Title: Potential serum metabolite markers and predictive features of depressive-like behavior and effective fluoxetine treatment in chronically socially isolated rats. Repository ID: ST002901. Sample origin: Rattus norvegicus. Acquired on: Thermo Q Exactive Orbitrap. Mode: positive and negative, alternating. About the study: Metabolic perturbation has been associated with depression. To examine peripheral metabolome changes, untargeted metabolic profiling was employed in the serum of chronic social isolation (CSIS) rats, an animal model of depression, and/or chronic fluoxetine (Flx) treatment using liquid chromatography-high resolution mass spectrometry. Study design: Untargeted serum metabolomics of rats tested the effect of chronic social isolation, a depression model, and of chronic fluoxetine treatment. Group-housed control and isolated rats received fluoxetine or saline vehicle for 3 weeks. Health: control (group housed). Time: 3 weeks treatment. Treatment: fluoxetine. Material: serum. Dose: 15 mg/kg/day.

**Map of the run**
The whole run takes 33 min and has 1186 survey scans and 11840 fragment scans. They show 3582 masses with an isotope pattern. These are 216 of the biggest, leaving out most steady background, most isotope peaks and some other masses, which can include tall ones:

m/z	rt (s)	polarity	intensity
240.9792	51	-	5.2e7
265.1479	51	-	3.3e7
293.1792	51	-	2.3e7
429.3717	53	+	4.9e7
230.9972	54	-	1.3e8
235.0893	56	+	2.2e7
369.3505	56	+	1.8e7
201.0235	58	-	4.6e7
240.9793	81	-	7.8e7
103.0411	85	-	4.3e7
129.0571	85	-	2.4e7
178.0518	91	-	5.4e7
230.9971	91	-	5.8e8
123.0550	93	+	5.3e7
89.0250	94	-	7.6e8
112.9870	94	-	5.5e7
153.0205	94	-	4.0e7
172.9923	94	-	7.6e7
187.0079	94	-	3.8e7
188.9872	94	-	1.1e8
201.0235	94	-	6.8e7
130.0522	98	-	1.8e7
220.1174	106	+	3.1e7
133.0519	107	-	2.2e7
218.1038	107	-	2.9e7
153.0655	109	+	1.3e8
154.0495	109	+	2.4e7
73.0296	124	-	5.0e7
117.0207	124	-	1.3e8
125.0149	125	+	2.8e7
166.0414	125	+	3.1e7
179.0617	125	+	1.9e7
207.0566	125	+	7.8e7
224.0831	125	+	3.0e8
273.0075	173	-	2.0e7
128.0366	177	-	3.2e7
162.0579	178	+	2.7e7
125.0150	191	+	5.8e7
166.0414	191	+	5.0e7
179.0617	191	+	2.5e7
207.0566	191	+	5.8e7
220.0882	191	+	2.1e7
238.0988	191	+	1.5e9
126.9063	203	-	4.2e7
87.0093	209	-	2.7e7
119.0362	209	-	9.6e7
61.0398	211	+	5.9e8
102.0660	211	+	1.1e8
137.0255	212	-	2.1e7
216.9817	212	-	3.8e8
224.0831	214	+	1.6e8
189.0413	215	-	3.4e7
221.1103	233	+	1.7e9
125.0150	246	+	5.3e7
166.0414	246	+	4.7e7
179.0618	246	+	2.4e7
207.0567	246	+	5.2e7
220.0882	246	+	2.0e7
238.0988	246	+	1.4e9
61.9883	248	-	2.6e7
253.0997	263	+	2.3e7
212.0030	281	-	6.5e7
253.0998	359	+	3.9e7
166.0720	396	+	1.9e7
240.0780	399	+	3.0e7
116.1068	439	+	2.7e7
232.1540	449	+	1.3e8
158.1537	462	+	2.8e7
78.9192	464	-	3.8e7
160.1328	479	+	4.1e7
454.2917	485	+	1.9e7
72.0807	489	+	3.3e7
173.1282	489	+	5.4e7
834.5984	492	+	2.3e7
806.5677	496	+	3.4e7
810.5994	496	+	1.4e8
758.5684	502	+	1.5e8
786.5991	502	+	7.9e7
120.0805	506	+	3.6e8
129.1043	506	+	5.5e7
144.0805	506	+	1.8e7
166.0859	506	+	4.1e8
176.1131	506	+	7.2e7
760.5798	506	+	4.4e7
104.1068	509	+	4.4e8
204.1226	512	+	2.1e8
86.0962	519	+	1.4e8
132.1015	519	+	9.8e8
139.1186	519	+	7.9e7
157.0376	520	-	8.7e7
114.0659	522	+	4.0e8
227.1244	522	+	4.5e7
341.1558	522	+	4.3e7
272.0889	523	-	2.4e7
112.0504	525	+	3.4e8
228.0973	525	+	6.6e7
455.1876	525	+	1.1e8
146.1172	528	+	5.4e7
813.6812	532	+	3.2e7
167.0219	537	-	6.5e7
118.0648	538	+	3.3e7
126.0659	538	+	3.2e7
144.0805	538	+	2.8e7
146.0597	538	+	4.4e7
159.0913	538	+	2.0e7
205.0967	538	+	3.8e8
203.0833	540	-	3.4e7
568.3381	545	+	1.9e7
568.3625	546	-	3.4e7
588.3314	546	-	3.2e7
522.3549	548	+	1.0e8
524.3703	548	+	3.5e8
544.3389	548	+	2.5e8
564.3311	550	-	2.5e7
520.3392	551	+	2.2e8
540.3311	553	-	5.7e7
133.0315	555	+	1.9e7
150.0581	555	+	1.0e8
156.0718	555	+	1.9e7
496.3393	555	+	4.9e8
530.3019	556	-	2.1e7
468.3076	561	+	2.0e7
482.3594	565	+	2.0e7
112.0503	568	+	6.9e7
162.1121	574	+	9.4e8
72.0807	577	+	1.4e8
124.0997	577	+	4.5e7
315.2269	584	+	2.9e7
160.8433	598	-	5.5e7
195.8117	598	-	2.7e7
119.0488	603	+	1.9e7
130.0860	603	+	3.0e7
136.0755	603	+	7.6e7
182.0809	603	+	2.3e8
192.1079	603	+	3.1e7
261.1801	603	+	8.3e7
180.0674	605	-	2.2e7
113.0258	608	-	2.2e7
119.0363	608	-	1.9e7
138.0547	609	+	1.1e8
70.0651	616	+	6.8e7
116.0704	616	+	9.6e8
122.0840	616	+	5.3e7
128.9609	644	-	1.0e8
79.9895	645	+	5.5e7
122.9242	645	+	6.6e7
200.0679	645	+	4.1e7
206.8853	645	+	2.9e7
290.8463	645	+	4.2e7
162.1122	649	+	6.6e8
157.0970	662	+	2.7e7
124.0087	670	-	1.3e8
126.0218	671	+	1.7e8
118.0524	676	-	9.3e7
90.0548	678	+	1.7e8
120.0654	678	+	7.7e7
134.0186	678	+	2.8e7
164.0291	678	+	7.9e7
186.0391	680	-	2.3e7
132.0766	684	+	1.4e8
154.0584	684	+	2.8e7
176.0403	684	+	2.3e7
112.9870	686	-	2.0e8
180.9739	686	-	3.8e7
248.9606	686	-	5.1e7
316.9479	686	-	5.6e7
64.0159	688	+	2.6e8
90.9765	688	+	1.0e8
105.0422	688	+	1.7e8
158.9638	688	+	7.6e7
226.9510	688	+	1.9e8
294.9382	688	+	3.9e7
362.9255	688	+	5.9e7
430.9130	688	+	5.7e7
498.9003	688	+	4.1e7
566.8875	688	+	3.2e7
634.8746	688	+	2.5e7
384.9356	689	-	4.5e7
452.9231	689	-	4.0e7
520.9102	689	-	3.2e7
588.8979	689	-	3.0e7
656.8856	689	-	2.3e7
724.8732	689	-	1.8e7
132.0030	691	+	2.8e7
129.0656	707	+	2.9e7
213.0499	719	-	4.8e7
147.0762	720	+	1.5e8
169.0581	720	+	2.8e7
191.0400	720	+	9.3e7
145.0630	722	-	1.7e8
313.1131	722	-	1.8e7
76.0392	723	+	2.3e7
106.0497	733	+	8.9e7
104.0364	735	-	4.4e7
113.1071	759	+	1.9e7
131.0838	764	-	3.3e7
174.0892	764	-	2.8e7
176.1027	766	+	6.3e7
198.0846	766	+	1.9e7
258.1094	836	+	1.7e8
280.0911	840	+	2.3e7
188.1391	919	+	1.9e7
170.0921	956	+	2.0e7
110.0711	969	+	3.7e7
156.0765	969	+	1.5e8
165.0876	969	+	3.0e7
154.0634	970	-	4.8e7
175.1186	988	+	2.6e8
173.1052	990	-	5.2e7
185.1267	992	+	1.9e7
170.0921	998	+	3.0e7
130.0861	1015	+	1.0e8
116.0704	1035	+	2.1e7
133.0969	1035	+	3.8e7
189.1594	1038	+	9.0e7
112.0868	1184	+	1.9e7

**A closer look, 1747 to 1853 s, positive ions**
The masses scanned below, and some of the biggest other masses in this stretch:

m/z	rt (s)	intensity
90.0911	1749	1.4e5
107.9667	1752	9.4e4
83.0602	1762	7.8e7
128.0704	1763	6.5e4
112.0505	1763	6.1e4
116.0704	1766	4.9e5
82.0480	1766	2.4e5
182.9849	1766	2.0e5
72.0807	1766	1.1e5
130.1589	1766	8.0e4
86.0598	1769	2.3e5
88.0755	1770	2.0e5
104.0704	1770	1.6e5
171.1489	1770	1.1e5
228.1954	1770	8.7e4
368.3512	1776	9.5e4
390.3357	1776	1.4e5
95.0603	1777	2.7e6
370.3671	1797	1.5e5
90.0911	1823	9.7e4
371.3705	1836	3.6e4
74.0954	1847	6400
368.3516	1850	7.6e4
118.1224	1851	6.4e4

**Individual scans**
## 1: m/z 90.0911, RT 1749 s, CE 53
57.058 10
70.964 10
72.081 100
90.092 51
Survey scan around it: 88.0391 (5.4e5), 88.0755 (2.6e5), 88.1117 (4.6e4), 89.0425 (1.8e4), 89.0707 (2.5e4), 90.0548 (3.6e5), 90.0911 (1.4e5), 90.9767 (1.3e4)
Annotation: Ion C4H12NO+, likely [M+H]+ of C4H11NO; structure open. (p = 0.91).
Chance of each structure for C4H11NO [M+H]+: Dimethylethanolamine, CN(C)CCO, p=41%; 2-(ethylamino)ethanol, CCNCCO, p=9%; 3-aminobutan-2-ol, CC(N)C(C)O, p=3%; something else, p=47%
Peaks: m/z 72.081 C4H10N+; m/z 90.092 precursor

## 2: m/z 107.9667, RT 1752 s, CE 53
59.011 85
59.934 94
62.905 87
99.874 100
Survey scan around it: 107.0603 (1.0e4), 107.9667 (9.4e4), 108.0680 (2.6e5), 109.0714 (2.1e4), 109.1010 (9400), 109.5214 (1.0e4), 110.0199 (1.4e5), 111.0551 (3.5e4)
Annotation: Reads as inorganic or metal-containing ion. (p = 0.65) The spectrum may be mixed.

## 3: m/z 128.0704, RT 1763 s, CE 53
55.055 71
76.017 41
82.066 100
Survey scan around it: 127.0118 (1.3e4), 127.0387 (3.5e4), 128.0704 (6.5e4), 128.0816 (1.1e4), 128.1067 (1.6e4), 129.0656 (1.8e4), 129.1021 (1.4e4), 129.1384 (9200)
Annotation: Ion C6H10NO2+, likely [M+H]+ of C6H9NO2; structure open. (p = 0.72).
Chance of each structure for C6H9NO2 [M+H]+: 2,3,4,5-tetrahydropyridine-2-carboxylic acid, O=C(O)C1CCCC=N1, p=12%; 4-Methylene-proline, C=C1CNC(C(=O)O)C1, p=8%; 3-azabicyclo[3.1.0]hexane-2-carboxylic acid, O=C(O)C1NCC2CC21, p=6%; 2-azabicyclo[3.1.0]hexane-3-carboxylic acid, O=C(O)C1CC2CC2N1, p=3%; something else, p=71%
Peaks: m/z 55.055 C4H7+; m/z 82.066 C5H8N+

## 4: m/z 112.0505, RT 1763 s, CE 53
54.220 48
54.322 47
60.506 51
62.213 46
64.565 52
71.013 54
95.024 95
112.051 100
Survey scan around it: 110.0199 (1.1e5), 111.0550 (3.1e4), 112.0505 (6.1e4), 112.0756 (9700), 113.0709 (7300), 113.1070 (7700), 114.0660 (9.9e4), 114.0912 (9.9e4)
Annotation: The ion is C4H6N3O+. This scan alone may not settle the call. Much of the strong signal is not assigned to this ion.

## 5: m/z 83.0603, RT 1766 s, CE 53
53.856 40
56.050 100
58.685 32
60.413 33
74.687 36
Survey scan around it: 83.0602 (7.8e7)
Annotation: The ion is C4H7N2+. This scan alone may not settle the call. Much of the strong signal is not assigned to this ion.

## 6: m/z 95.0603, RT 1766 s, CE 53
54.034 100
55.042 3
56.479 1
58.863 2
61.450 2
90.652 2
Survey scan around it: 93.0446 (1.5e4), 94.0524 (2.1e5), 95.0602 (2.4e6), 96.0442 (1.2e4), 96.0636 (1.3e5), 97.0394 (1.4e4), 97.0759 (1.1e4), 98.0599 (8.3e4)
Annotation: The ion is C5H7N2+. (p = 1.00).
Peaks: m/z 54.034 C3H4N+

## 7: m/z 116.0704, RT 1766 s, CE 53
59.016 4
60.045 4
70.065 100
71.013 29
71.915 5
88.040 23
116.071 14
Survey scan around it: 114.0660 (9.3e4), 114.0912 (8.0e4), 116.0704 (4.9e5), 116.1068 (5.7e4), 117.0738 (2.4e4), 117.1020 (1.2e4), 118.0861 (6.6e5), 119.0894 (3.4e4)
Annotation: Tentatively Proline, O=C(O)C1CCCN1 (C5H9NO2, [M+H]+). (p = 0.59). Class: Carboxylic acids and derivatives.
Chance of each structure for C5H9NO2 [M+H]+: Proline, O=C(O)C1CCCN1, p=59%; something else, p=41%
Peaks: m/z 60.045 C2H6NO+; m/z 70.065 C4H8N+; m/z 71.013 C3H3O2+; m/z 88.040 C3H6NO2+; m/z 116.071 precursor

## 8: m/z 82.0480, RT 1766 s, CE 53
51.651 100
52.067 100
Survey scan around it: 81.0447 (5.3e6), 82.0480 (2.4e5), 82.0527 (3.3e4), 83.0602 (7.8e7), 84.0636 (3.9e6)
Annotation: The ion is C4H5N2+. What was isolated is the M+1 isotope of that ion.

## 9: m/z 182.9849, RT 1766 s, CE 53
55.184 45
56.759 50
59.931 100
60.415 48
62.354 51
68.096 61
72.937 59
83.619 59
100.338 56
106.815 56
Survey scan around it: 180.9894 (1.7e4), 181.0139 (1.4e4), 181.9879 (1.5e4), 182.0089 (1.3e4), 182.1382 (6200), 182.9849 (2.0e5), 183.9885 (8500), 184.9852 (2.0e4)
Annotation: Reads as inorganic or metal-containing ion. This scan alone may not settle the call. (p = 0.78)

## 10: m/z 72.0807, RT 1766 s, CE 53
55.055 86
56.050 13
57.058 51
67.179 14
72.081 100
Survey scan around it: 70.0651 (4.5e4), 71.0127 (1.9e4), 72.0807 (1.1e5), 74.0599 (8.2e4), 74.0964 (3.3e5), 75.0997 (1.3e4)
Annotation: Ion C4H10N+, likely [M+H]+ of C4H9N; structure open. (p = 0.85).
Peaks: m/z 55.055 C4H7+; m/z 56.050 C3H6N+; m/z 72.081 precursor

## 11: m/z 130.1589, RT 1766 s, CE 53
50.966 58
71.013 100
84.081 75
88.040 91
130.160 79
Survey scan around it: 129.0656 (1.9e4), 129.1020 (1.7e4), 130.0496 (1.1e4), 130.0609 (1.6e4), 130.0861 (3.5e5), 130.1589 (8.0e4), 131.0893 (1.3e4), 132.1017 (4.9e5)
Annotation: Tentative composition C8H20N+. Much of the strong signal is not assigned to this ion. The spectrum may be mixed.

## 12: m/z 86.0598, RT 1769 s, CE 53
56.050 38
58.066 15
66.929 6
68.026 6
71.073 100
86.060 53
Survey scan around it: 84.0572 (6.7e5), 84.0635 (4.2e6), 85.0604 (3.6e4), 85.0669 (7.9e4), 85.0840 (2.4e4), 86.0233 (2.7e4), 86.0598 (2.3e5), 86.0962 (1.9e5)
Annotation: Ion C4H8NO+, likely [M+H]+ of C4H7NO; structure open.

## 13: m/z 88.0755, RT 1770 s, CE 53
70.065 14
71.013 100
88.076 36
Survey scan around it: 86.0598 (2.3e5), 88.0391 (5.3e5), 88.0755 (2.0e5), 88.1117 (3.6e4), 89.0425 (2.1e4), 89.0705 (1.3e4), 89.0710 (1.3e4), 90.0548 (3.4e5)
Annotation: Tentative composition C4H10NO+. Much of the strong signal is not assigned to this ion. The spectrum may be mixed.

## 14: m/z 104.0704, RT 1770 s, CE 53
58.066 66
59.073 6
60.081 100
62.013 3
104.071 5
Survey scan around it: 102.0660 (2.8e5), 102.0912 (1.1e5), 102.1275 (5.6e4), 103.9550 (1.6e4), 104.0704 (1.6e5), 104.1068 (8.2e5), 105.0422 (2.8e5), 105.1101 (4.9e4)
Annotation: Ion C4H10NO2+, likely [M+H]+ of C4H9NO2; structure open. (p = 0.74) The spectrum may be mixed.
Peaks: m/z 58.066 C3H8N+; m/z 60.081 C3H10N+; m/z 104.071 precursor

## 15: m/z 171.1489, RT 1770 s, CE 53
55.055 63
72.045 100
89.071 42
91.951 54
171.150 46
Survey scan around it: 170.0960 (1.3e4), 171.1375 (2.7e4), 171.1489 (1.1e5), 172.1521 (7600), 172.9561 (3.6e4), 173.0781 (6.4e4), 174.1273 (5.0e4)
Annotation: Ion C9H19N2O+, likely [M+H]+ of C9H18N2O; structure open. (p = 0.88).
Chance of each structure for C9H18N2O [M+H]+: 3-Cyclohexyl-1,1-dimethylurea, CN(C)C(=O)NC1CCCCC1, p=28%; 1-Cyclohexyl-3-ethylurea, CCNC(=O)NC1CCCCC1, p=5%; something else, p=67%
Peaks: m/z 55.055 C4H7+; m/z 72.045 C3H6NO+; m/z 89.071 C3H9N2O+; m/z 171.150 precursor

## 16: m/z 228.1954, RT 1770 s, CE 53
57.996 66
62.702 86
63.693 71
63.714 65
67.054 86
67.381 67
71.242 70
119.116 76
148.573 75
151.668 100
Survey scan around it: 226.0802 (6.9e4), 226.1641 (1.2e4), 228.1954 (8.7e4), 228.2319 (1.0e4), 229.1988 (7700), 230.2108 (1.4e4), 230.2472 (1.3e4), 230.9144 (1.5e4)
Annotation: The ion is C13H26NO2+. Much of the strong signal is not assigned to this ion.

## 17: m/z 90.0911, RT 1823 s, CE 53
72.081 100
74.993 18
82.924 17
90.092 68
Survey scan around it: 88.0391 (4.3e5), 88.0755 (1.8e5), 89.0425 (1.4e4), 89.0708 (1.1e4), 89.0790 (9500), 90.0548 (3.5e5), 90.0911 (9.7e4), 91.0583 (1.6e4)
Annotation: Ion C4H12NO+, likely [M+H]+ of C4H11NO; structure open. (p = 0.90).
Chance of each structure for C4H11NO [M+H]+: Dimethylethanolamine, CN(C)CCO, p=41%; 2-(ethylamino)ethanol, CCNCCO, p=12%; N-methylpropan-1-amine oxide, CCC[NH+](C)[O-], p=12%; something else, p=35%
Peaks: m/z 72.081 C4H10N+; m/z 90.092 precursor

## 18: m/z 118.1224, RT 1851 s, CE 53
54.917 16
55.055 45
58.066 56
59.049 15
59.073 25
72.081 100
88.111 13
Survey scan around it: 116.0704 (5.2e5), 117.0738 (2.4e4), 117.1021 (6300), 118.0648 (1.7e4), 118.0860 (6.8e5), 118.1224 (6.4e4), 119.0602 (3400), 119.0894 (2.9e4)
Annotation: The ion is C6H16NO+. (p = 1.00).
Chance of each structure for C6H16NO [M]+: 2-methylcholine, CC(O)C[N+](C)(C)C, p=10%; something else, p=90%
Peaks: m/z 55.055 C4H7+; m/z 58.066 C3H8N+; m/z 59.049 C3H7O+; m/z 72.081 C4H10N+

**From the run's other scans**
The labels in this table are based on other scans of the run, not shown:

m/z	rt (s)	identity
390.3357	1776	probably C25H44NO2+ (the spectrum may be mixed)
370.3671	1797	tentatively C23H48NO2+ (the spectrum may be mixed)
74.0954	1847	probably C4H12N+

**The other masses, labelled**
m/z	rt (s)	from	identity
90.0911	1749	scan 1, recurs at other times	probably C4H11NO [M+H]+ (perhaps background, or a peak's tail)
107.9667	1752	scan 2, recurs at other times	probably an inorganic or metal-containing ion (perhaps background, or a peak's tail)
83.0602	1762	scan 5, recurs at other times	probably C4H7N2+ (the spectrum may be mixed) (perhaps background, or a peak's tail)
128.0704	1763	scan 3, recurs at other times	probably C6H9NO2 [M+H]+ (perhaps background, or a peak's tail)
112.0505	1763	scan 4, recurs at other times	probably C4H6N3O+ (the spectrum may be mixed) (perhaps background, or a peak's tail)
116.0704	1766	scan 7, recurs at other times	tentatively Proline, C5H9NO2 [M+H]+ (perhaps background, or a peak's tail)
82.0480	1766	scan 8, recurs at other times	perhaps an isotope peak of C4H5N2+ (perhaps background, or a peak's tail)
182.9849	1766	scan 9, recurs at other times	probably an inorganic or metal-containing ion (perhaps background, or a peak's tail)
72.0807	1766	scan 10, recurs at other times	probably C4H9N [M+H]+ (perhaps background, or a peak's tail)
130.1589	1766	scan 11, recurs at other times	tentatively C8H20N+ (the spectrum may be mixed) (perhaps background, or a peak's tail)
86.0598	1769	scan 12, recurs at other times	probably C4H7NO [M+H]+ (perhaps background, or a peak's tail)
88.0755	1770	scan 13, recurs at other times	tentatively C4H10NO+ (the spectrum may be mixed) (perhaps background, or a peak's tail)
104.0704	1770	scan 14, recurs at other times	probably C4H9NO2 [M+H]+ (the spectrum may be mixed) (perhaps background, or a peak's tail)
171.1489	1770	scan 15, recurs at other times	probably C9H18N2O [M+H]+ (perhaps background, or a peak's tail)
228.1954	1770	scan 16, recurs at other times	probably C13H26NO2+ (the spectrum may be mixed) (perhaps background, or a peak's tail)
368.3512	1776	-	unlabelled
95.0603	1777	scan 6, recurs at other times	C5H7N2+ (perhaps background, or a peak's tail)
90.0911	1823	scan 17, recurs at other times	probably C4H11NO [M+H]+ (perhaps background, or a peak's tail)
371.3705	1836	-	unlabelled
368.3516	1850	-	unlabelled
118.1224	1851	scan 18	C6H16NO+